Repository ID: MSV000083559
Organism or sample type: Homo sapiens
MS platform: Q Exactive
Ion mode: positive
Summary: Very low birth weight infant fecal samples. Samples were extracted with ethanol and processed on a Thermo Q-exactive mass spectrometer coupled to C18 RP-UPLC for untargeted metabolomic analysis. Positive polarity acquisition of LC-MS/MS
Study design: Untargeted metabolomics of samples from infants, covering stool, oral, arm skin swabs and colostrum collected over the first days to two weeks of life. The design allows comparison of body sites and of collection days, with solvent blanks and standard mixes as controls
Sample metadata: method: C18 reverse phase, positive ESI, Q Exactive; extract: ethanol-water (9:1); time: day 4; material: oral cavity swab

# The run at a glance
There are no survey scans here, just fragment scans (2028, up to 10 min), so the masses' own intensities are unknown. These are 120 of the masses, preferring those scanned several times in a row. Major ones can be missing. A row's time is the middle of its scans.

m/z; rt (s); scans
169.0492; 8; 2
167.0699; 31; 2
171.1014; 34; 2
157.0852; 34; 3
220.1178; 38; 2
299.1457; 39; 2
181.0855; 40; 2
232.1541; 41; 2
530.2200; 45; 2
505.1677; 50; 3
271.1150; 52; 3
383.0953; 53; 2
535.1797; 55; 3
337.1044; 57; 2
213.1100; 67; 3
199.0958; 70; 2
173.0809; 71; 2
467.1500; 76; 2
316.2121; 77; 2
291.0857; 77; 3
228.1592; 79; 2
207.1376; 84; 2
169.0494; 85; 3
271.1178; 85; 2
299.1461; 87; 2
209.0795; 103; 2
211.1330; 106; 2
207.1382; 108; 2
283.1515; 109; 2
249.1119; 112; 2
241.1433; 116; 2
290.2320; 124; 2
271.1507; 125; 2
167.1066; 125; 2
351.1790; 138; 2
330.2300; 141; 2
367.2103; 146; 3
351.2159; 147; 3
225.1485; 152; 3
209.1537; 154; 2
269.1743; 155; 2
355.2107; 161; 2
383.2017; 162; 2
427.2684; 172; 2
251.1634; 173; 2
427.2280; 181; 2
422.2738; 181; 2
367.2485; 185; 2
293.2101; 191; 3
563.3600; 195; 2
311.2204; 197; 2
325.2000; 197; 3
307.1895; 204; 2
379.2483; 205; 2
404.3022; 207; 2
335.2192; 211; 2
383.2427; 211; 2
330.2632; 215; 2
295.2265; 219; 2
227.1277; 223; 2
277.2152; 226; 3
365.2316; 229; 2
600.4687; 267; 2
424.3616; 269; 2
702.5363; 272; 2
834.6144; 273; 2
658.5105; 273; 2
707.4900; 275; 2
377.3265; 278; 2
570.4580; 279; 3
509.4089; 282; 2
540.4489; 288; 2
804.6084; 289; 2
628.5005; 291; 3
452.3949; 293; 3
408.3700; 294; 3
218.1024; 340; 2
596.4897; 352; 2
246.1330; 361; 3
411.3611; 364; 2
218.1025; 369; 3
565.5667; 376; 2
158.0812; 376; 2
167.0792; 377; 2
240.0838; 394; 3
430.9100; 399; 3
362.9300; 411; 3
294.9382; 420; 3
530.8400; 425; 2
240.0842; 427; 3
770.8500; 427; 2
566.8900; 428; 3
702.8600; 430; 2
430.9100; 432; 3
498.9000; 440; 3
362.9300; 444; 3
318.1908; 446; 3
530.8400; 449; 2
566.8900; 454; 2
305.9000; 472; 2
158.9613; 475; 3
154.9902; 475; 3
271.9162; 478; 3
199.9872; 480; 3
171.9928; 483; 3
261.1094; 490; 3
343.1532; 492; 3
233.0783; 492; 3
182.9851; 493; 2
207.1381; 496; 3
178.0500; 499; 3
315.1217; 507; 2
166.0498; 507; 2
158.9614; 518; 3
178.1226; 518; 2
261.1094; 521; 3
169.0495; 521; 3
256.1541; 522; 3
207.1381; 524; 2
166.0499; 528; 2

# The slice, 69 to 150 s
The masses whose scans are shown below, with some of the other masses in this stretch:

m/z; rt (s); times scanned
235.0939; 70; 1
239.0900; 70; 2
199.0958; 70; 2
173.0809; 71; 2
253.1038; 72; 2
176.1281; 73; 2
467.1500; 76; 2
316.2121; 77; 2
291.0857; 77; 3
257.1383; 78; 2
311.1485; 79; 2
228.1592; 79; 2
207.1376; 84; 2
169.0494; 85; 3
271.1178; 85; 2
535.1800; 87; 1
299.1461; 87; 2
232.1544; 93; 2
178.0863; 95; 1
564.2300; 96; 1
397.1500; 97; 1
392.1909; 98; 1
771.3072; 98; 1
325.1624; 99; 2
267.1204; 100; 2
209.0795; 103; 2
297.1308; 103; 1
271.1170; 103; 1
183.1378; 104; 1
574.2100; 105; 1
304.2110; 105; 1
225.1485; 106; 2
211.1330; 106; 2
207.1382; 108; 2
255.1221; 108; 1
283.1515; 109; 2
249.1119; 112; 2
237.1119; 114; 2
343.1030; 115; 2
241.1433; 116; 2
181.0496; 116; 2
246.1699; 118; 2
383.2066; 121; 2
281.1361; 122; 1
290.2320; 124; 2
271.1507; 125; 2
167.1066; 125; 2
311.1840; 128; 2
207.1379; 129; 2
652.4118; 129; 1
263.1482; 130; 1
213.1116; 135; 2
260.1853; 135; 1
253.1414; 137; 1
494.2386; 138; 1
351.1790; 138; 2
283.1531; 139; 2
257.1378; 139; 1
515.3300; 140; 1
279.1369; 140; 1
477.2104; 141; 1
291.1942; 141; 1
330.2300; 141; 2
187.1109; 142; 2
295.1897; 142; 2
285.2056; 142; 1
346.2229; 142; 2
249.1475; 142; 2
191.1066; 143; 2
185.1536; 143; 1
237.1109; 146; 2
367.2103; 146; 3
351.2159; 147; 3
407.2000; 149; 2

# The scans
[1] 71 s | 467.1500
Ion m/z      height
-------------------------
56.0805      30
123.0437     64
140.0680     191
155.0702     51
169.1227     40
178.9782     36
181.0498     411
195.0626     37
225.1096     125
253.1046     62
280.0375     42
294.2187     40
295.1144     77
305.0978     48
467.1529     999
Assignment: Ion formula probably C20H28NaO11+. A better scan would help confirm this. Confidence 0.56.
Possible structures for C20H28O11 [M+Na]+ (probability): 11% C=CC1C(OC2OC(CO)C(O)C(O)C2O)OC=C(C(=O)OC)C1C=CCC(=O)OC | 89% something else
Assigned peaks: 123.0437 C7H7O2+ | 155.0702 C8H11O3+ | 169.1227 C10H17O2+ | 181.0498 C9H9O4+ | 195.0626 C8H12NaO4+ | 225.1096 C10H18NaO4+ | 253.1046 C11H18NaO5+ | 295.1144 C13H20NaO6+ | 305.0978 C14H18NaO6+ | 467.1529 precursor

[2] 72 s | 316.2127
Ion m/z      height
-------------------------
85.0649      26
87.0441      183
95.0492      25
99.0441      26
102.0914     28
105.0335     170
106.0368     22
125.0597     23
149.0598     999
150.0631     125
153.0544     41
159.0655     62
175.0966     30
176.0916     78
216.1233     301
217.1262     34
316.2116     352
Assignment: C16H30NO5+; most likely C16H29NO5 as [M+H]+. No structure assigned. A better scan would help confirm this. Confidence 0.83.
Possible structures for C16H29NO5 [M+H]+ (probability): 40% COC(=O)CCC(=O)OCCN1C(C)(C)CC(O)CC1(C)C | 5% C=C(CC(=O)OC)OOCCN1C(C)(C)CC(O)CC1(C)C | 3% COC(=O)CCC(=O)OCCN1C(C)(C)CCC(O)C1(C)C | 52% something else
Assigned peaks: 87.0441 C4H7O2+ | 105.0335 C7H5O+ | 149.0598 C9H9O2+ | 153.0544 C8H9O3+ | 159.0655 C7H11O4+ | 176.0916 C7H14NO4+ | 216.1233 C10H18NO4+ | 316.2116 precursor

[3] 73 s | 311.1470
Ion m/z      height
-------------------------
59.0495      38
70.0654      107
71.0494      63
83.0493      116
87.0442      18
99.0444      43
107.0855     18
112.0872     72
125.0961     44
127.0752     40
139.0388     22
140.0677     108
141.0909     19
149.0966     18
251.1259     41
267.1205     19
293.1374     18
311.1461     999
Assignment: Precursor loses H2O to 293.1374, C2H4O2 to 251.1259. Low-mass fragments fit 149.0966 C10H13O+, 107.0855 C8H11+, 99.0444 C5H7O2+, 87.0442 C4H7O2+, 71.0494 C4H7O+, 70.0654 C4H8N+, 59.0495 C3H7O+. Possible markers: 70.0654 (proline immonium).

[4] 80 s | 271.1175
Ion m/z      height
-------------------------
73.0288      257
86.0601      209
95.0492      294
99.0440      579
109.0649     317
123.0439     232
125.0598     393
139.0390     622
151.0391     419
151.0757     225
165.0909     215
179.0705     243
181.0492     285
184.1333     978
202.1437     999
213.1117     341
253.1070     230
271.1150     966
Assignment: Precursor loses H2O to 253.1070, C6H10O4 to 125.0598, C6H10O5 to 109.0649. Low-mass fragments fit 86.0601 C4H8NO+, 73.0288 C3H5O2+.

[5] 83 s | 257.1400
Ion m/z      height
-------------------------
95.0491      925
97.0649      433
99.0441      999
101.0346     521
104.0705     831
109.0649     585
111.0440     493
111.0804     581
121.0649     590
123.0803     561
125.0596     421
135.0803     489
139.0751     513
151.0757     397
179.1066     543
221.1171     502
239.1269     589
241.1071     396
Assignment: Unknown.

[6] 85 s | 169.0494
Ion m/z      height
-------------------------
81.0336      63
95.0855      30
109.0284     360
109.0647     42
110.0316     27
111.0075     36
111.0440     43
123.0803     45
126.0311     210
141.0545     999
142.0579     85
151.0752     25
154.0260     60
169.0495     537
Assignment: C8H9O4+; most likely C8H8O4 as [M+H]+. No structure assigned. Confidence 0.83.
Assigned peaks: 81.0336 C5H5O+ (loss of C3H4O3) | 109.0284 C6H5O2+ (loss of C2H4O2) | 111.0440 C6H7O2+ (loss of C2H2O2) | 126.0311 C6H6O3+• | 141.0545 C7H9O3+ (loss of CO) | 169.0495 precursor

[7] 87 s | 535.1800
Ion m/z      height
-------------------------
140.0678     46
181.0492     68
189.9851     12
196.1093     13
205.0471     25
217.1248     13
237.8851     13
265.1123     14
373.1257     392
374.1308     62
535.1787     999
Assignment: Ion formula probably C24H32NaO12+. A better scan would help confirm this. Confidence 0.90.
Assigned peaks: 181.0492 C9H9O4+ | 205.0471 C9H10NaO4+ | 373.1257 C18H22NaO7+ | 535.1787 precursor

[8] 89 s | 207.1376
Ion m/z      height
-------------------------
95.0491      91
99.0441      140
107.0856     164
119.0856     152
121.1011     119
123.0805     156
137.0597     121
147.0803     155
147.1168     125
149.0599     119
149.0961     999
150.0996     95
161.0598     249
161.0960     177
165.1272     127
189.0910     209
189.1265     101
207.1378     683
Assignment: C13H19O2+; most likely C13H18O2 as [M+H]+. No structure assigned. Confidence 0.75.
Assigned peaks: 95.0491 C6H7O+ | 99.0441 C5H7O2+ | 107.0856 C8H11+ | 119.0856 C9H11+ (loss of C4H8O2) | 137.0597 C8H9O2+ (loss of C5H10) | 147.0803 C10H11O+ (loss of C3H8O) | 147.1168 C11H15+ (loss of C2H4O2) | 149.0599 C9H9O2+ (loss of C4H10) | 149.0961 C10H13O+ (loss of C3H6O) | 161.0960 C11H13O+ (loss of C2H6O) | 165.1272 C11H17O+ (loss of C2H2O) | 189.1265 C13H17O+ (loss of H2O) | 207.1378 precursor

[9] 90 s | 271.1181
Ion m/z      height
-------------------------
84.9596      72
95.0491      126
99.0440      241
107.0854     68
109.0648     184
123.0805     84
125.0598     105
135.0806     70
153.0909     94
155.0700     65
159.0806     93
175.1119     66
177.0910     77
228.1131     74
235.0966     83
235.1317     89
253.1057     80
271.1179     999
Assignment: C13H19O6+; most likely C13H18O6 as [M+H]+. No structure assigned. A better scan would help confirm this. Confidence 0.72.
Possible structures for C13H18O6 [M+H]+ (probability): 22% COC(=O)C1=COC(C)C(C=O)C1CC1OCCO1 | 78% something else
Assigned peaks: 95.0491 C6H7O+ | 99.0440 C5H7O2+ | 107.0854 C8H11+ | 109.0648 C7H9O+ | 125.0598 C7H9O2+ | 153.0909 C9H13O2+ | 155.0700 C8H11O3+ | 159.0806 C11H11O+ | 175.1119 C12H15O+ (loss of CH4O5) | 177.0910 C11H13O2+ (loss of C2H6O4) | 235.0966 C13H15O4+ (loss of 2 H2O) | 253.1057 C13H17O5+ (loss of H2O) | 271.1179 precursor

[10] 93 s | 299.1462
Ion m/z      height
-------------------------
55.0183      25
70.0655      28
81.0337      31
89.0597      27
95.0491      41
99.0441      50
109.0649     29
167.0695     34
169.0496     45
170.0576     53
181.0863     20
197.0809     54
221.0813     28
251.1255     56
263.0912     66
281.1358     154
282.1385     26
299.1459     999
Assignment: Precursor loses H2O to 281.1358. Low-mass fragments fit 89.0597 C4H9O2+, 81.0337 C5H5O+, 70.0655 C4H8N+, 55.0183 C3H3O+. Possible markers: 89.0597 (polyethylene glycol unit), 70.0655 (proline immonium).

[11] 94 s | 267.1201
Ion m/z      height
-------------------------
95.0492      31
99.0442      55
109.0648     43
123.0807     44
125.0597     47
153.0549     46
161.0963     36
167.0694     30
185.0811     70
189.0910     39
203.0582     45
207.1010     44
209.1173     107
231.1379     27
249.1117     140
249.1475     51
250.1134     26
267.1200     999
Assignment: C12H20NaO5+; most likely C12H20O5 as [M+Na]+. No structure assigned. A better scan would help confirm this. Confidence 0.70.
Assigned peaks: 95.0492 C6H7O+ | 99.0442 C5H7O2+ | 109.0648 C7H9O+ | 125.0597 C7H9O2+ | 153.0549 C8H9O3+ | 161.0963 C11H13O+ | 167.0694 C9H11O3+ | 185.0811 C9H13O4+ (loss of C3H7NaO) | 189.0910 C12H13O2+ | 207.1010 C12H15O3+ | 209.1173 C12H17O3+ | 267.1200 precursor

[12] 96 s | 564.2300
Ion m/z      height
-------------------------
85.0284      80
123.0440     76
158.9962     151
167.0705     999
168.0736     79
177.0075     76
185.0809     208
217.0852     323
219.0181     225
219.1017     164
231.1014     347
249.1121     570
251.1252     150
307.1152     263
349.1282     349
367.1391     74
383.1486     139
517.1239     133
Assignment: Low-mass fragments fit 85.0284 C4H5O2+.

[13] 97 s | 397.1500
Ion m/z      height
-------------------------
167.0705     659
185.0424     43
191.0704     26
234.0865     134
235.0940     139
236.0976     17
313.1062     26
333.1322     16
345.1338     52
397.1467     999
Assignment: C17H26NaO9+; most likely C17H26O9 as [M+Na]+. No structure assigned. Confidence 0.95.
Possible structures for C17H26O9 [M+Na]+ (probability): 23% Dihydrosyringin, COc1cc(CCCO)cc(OC)c1OC1OC(CO)C(O)C(O)C1O | 77% something else
Assigned peaks: 167.0705 C9H11O3+ | 185.0424 C6H10NaO5+ | 234.0865 C11H15NaO4+• | 235.0940 C11H16NaO4+ | 397.1467 precursor

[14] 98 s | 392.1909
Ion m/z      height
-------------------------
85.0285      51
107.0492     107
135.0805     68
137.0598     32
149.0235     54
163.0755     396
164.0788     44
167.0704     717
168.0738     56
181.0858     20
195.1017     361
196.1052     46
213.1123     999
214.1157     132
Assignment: [M+NH4]+ of C17H26O9; a weak lead is Dihydrosyringin, COc1cc(CCCO)cc(OC)c1OC1OC(CO)C(O)C(O)C1O or something close to it. Confidence 0.62.
Assigned peaks: 85.0285 C4H5O2+ | 107.0492 C7H7O+ | 149.0235 C8H5O3+ | 163.0755 C10H11O2+ | 167.0704 C9H11O3+ | 195.1017 C11H15O3+ | 213.1123 C11H17O4+

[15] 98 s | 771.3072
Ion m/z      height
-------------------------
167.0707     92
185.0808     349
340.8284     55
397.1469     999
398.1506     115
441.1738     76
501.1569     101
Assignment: Elutes with scan 14, and together they fit one molecule, C17H26O9, as [M+NH4]+ there and [2M+Na]+ here. The ion is then C34H52NaO18+.
Assigned peaks: 167.0707 C9H11O3+ | 185.0808 C9H13O4+ | 501.1569 C20H30NaO13+

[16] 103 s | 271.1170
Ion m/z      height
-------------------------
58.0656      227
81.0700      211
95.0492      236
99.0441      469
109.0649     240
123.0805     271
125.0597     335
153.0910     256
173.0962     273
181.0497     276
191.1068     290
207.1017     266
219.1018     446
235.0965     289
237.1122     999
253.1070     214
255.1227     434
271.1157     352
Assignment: Ion C13H19O6+; neutral C13H18O6, RDBE 5; structure open.
Assigned peaks: 81.0700 C6H9+ | 95.0492 C6H7O+ | 99.0441 C5H7O2+ | 109.0649 C7H9O+ | 125.0597 C7H9O2+ | 153.0910 C9H13O2+ | 173.0962 C12H13O+ | 181.0497 C9H9O4+ (loss of C4H10O2) | 191.1068 C12H15O2+ (loss of CH4O4) | 207.1017 C12H15O3+ (loss of CH2O2 + H2O) | 235.0965 C13H15O4+ (loss of 2 H2O) | 253.1070 C13H17O5+ (loss of H2O) | 271.1157 precursor

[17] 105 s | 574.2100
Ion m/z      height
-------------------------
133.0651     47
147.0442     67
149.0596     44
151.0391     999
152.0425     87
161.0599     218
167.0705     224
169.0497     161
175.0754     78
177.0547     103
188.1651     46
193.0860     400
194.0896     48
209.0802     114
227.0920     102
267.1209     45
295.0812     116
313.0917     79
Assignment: C25H36NO14+; most likely C25H32O14 as [M+NH4]+. No structure assigned. Confidence 0.97.
Assigned peaks: 133.0651 C9H9O+ | 147.0442 C9H7O2+ | 149.0596 C9H9O2+ | 151.0391 C8H7O3+ | 161.0599 C10H9O2+ | 167.0705 C9H11O3+ | 169.0497 C8H9O4+ | 175.0754 C11H11O2+ | 177.0547 C10H9O3+ | 188.1651 C10H22NO2+ | 193.0860 C11H13O3+ | 209.0802 C11H13O4+ | 227.0920 C11H15O5+ | 295.0812 C14H15O7+ | 313.0917 C14H17O8+

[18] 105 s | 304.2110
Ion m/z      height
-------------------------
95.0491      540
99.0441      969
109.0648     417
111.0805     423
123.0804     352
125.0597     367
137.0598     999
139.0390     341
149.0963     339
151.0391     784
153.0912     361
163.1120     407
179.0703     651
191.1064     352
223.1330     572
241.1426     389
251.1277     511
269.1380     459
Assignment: Ion formula probably C15H30NO5+. Another ion of the same compound would help confirm this. Confidence 0.82.
Assigned peaks: 95.0491 C6H7O+ | 99.0441 C5H7O2+ | 109.0648 C7H9O+ | 111.0805 C7H11O+ | 125.0597 C7H9O2+ | 137.0598 C8H9O2+ | 139.0390 C7H7O3+ | 149.0963 C10H13O+ | 151.0391 C8H7O3+ | 153.0912 C9H13O2+ | 163.1120 C11H15O+ | 191.1064 C12H15O2+ | 223.1330 C13H19O3+ | 241.1426 C13H21O4+

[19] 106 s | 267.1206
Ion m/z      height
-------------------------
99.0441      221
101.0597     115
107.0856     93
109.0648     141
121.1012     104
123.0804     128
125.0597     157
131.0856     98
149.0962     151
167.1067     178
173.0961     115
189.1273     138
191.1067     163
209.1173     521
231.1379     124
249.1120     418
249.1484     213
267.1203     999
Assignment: C12H20NaO5+; most likely C12H20O5 as [M+Na]+. No structure assigned. Confidence 0.86.
Assigned peaks: 99.0441 C5H7O2+ | 101.0597 C5H9O2+ | 107.0856 C8H11+ | 109.0648 C7H9O+ | 125.0597 C7H9O2+ | 131.0856 C10H11+ | 149.0962 C10H13O+ | 167.1067 C10H15O2+ | 173.0961 C12H13O+ | 191.1067 C12H15O2+ | 209.1173 C12H17O3+ | 267.1203 precursor

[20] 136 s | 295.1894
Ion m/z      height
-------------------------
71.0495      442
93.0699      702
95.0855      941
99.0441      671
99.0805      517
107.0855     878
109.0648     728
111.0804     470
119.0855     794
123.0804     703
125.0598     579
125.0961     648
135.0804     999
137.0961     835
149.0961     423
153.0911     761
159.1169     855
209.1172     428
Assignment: The ion is C17H27O4+. Confidence 1.00.
Assigned peaks: 71.0495 C4H7O+ | 93.0699 C7H9+ | 95.0855 C7H11+ | 99.0441 C5H7O2+ | 99.0805 C6H11O+ | 107.0855 C8H11+ | 109.0648 C7H9O+ | 111.0804 C7H11O+ | 119.0855 C9H11+ | 125.0598 C7H9O2+ | 137.0961 C9H13O+ | 149.0961 C10H13O+ | 153.0911 C9H13O2+ | 159.1169 C12H15+ | 209.1172 C12H17O3+ (loss of C5H10O)

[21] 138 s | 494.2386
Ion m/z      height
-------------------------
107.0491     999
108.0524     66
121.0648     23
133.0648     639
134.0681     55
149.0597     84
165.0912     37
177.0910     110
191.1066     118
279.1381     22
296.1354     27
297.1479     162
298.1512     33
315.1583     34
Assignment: [M+NH4]+ of 1,7-bis(4-hydroxyphenyl)-5-[(2R,3R,4S,5S,6R)-3,4,5-trihydroxy-6-(hydroxymethyl)oxan-2-yl]oxyheptan-3-one (C25H32O9); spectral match. O=C(CCc1ccc(O)cc1)CC(CCc1ccc(O)cc1)OC1OC(CO)C(O)C(O)C1O Isomers are not excluded.
Assigned peaks: 107.0491 C7H7O+ | 121.0648 C8H9O+ | 133.0648 C9H9O+ | 149.0597 C9H9O2+ | 165.0912 C10H13O2+ | 177.0910 C11H13O2+ | 191.1066 C12H15O2+ | 297.1479 C19H21O3+ | 315.1583 C19H23O4+

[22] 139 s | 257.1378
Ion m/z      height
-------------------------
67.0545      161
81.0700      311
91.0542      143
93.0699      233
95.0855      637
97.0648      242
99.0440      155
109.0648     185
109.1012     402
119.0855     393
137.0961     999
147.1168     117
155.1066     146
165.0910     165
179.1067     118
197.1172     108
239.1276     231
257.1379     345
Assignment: C13H21O5+; most likely C13H20O5 as [M+H]+. No structure assigned. Confidence 0.91.
Possible structures for C13H20O5 [M+H]+ (probability): 11% CC1CC(C)(C2OC(=O)C(C)C(O)C2C)OC1=O | 89% something else
Assigned peaks: 67.0545 C5H7+ | 81.0700 C6H9+ | 91.0542 C7H7+ | 93.0699 C7H9+ | 95.0855 C7H11+ | 97.0648 C6H9O+ | 99.0440 C5H7O2+ | 109.0648 C7H9O+ | 109.1012 C8H13+ | 119.0855 C9H11+ | 137.0961 C9H13O+ | 147.1168 C11H15+ | 155.1066 C9H15O2+ | 165.0910 C10H13O2+ (loss of C3H8O3) | 179.1067 C11H15O2+ (loss of C2H6O3) | 197.1172 C11H17O3+ (loss of C2H4O2) | 239.1276 C13H19O4+ (loss of H2O) | 257.1379 precursor

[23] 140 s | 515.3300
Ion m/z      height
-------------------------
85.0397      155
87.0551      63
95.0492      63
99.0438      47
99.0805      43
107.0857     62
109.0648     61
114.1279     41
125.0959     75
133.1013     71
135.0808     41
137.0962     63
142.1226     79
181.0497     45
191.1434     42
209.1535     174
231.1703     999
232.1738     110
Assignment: Low-mass fragments fit 133.1013 C10H13+, 107.0857 C8H11+, 87.0551 C3H7N2O+, 85.0397 C3H5N2O+. Candidate ion formulas, none certain: C30H47N2O3S+, score 0.17.

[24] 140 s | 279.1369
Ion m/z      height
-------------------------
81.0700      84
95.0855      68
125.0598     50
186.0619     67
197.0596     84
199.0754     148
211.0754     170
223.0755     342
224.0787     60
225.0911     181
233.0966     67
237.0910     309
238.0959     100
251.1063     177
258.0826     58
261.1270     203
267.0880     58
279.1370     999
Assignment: The ion is C19H19O2+. Confidence 1.00.
Possible structures for C19H18O2 [M+H]+ (probability): 10% Oc1ccc2cc1-c1cc(ccc1O)CCC=CC=CC2 | 90% something else
Assigned peaks: 81.0700 C6H9+ | 95.0855 C7H11+ | 125.0598 C7H9O2+ | 197.0596 C13H9O2+ (loss of C6H10) | 199.0754 C13H11O2+ (loss of C6H8) | 211.0754 C14H11O2+ (loss of C5H8) | 223.0755 C15H11O2+ (loss of C4H8) | 225.0911 C15H13O2+ (loss of C4H6) | 233.0966 C17H13O+ (loss of C2H6O) | 237.0910 C16H13O2+ (loss of C3H6) | 251.1063 C17H15O2+ (loss of C2H4) | 261.1270 C19H17O+ (loss of H2O) | 279.1370 precursor

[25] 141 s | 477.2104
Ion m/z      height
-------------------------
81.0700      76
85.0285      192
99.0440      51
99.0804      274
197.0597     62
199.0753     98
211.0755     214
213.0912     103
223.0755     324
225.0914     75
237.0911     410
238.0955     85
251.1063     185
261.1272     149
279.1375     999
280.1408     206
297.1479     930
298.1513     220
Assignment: C25H33O9+; most likely C25H32O9 as [M+H]+. No structure assigned. Confidence 1.00.
Assigned peaks: 81.0700 C6H9+ | 85.0285 C4H5O2+ | 99.0440 C5H7O2+ | 99.0804 C6H11O+ | 197.0597 C13H9O2+ | 199.0753 C13H11O2+ | 211.0755 C14H11O2+ | 213.0912 C14H13O2+ | 223.0755 C15H11O2+ | 225.0914 C15H13O2+ | 237.0911 C16H13O2+ | 251.1063 C17H15O2+ | 261.1272 C19H17O+ | 279.1375 C19H19O2+ | 297.1479 C19H21O3+

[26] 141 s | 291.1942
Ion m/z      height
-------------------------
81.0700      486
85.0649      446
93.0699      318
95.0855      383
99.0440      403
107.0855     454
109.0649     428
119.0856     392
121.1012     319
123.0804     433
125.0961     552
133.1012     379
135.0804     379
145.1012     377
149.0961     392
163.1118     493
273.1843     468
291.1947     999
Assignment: The ion is C18H27O3+. Confidence 1.00.
Assigned peaks: 81.0700 C6H9+ | 85.0649 C5H9O+ | 93.0699 C7H9+ | 95.0855 C7H11+ | 99.0440 C5H7O2+ | 107.0855 C8H11+ | 109.0649 C7H9O+ | 119.0856 C9H11+ | 133.1012 C10H13+ | 145.1012 C11H13+ | 149.0961 C10H13O+ | 163.1118 C11H15O+ | 273.1843 C18H25O2+ (loss of H2O) | 291.1947 precursor

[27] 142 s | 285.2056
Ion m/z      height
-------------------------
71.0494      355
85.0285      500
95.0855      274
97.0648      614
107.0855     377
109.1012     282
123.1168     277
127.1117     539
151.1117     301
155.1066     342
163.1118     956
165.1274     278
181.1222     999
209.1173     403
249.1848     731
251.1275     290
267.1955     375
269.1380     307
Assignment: The ion is C16H29O4+. Confidence 0.93.
Assigned peaks: 71.0494 C4H7O+ | 85.0285 C4H5O2+ | 95.0855 C7H11+ | 97.0648 C6H9O+ | 107.0855 C8H11+ | 109.1012 C8H13+ | 123.1168 C9H15+ | 127.1117 C8H15O+ | 151.1117 C10H15O+ | 155.1066 C9H15O2+ | 165.1274 C11H17O+ | 181.1222 C11H17O2+ | 249.1848 C16H25O2+ (loss of 2 H2O) | 267.1955 C16H27O3+ (loss of H2O)

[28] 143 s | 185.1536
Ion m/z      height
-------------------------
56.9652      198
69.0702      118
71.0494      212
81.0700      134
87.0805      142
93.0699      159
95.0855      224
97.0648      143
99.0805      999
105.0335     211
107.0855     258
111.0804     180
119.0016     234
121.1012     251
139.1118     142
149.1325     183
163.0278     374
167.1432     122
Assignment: C11H21O2+; most likely C11H20O2 as [M+H]+. No structure assigned. Confidence 0.94.
Assigned peaks: 69.0702 C5H9+ | 71.0494 C4H7O+ | 81.0700 C6H9+ | 87.0805 C5H11O+ (loss of C6H10O) | 93.0699 C7H9+ | 95.0855 C7H11+ (loss of C4H10O2) | 97.0648 C6H9O+ (loss of C5H12O) | 99.0805 C6H11O+ (loss of C5H10O) | 107.0855 C8H11+ | 111.0804 C7H11O+ (loss of C4H10O) | 139.1118 C9H15O+ (loss of C2H6O) | 149.1325 C11H17+ (loss of 2 H2O) | 167.1432 C11H19O+ (loss of H2O)

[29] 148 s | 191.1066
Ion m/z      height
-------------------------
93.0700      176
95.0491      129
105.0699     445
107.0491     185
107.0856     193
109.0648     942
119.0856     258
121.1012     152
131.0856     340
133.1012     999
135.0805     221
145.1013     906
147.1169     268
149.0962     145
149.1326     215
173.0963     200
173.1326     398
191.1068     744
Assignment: The ion is C12H15O2+. Confidence 1.00.
Assigned peaks: 93.0700 C7H9+ (loss of C5H6O2) | 95.0491 C6H7O+ (loss of C6H8O) | 105.0699 C8H9+ (loss of C4H6O2) | 107.0491 C7H7O+ (loss of C5H8O) | 107.0856 C8H11+ (loss of C4H4O2) | 109.0648 C7H9O+ (loss of C5H6O) | 119.0856 C9H11+ (loss of C3H4O2) | 131.0856 C10H11+ (loss of C2H4O2) | 133.1012 C10H13+ (loss of C2H2O2) | 145.1013 C11H13+ (loss of CH2O2) | 147.1169 C11H15+ (loss of CO2) | 149.0962 C10H13O+ (loss of C2H2O) | 173.0963 C12H13O+ (loss of H2O) | 191.1068 precursor

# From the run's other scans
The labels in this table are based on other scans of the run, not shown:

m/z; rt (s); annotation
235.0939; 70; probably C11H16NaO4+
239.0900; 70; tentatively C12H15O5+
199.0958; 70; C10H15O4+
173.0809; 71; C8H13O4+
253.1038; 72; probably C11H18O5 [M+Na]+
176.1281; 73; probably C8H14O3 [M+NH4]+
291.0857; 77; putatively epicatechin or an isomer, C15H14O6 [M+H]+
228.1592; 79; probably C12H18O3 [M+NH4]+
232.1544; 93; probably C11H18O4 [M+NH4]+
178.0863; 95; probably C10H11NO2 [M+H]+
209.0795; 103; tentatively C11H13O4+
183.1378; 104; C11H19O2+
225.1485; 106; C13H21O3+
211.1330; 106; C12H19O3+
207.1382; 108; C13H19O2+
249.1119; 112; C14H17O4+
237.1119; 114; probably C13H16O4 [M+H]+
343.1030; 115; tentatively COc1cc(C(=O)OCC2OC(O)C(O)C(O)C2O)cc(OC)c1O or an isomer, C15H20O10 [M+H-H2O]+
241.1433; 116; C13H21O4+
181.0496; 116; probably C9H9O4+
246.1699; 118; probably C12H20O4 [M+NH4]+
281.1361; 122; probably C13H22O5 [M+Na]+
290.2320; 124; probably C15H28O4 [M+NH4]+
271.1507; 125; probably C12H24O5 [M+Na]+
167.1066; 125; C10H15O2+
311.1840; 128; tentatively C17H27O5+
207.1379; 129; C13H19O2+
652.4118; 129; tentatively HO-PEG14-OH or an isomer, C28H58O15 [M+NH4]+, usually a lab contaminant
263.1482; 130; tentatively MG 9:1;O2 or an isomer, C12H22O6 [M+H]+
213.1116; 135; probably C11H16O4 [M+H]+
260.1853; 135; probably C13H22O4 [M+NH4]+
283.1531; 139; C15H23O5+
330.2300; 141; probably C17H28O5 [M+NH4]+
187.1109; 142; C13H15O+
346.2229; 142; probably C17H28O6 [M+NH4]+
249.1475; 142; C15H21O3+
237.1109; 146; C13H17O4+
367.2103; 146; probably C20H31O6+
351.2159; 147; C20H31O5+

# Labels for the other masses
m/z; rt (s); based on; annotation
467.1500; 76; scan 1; tentatively C20H28NaO11+
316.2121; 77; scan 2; probably C16H29NO5 [M+H]+
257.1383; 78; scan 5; unknown
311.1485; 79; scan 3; unknown
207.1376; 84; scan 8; probably C13H18O2 [M+H]+
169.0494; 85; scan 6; probably C8H8O4 [M+H]+
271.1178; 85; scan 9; probably C13H18O6 [M+H]+
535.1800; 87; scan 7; tentatively C24H32NaO12+
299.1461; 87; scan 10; unknown
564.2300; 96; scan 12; unknown
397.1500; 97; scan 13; probably C17H26O9 [M+Na]+
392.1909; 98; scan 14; tentatively Dihydrosyringin or an isomer, C17H26O9 [M+NH4]+
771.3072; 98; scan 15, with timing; probably [2M+Na]+ of the molecule that gives 392.1909 (tentatively Dihydrosyringin or an isomer)
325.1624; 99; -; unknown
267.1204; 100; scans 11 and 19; probably C12H20O5 [M+Na]+
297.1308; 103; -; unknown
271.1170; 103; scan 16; C13H19O6+
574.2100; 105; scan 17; probably C25H32O14 [M+NH4]+
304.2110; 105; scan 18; tentatively C15H30NO5+
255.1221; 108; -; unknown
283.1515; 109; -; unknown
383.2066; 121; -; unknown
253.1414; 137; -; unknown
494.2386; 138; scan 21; putatively 1,7-bis(4-hydroxyphenyl)-5-[(2R,3R,4S,5S,6R)-3,4,5-trihydroxy-6-(hydroxymethyl)oxan-2-yl]oxyheptan-3-one or an isomer, C25H32O9 [M+NH4]+
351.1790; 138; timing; probably [M+Na]+ of the molecule that gives 346.2229 (C17H28O6)
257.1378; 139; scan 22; probably C13H20O5 [M+H]+
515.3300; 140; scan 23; unknown
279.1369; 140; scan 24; C19H19O2+
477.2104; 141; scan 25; probably C25H32O9 [M+H]+
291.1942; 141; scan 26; C18H27O3+
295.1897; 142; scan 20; C17H27O4+
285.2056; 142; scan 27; C16H29O4+
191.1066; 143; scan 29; C12H15O2+
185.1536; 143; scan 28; probably C11H20O2 [M+H]+
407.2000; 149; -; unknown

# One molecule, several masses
- At 98 s, 2 masses probably come from one molecule, tentatively Dihydrosyringin or an isomer (C17H26O9): 392.1909 [M+NH4]+ and 771.3072 [2M+Na]+.
- At 142 s, 2 masses probably come from one molecule, C17H28O6: 346.2229 [M+NH4]+ and 351.1790 [M+Na]+.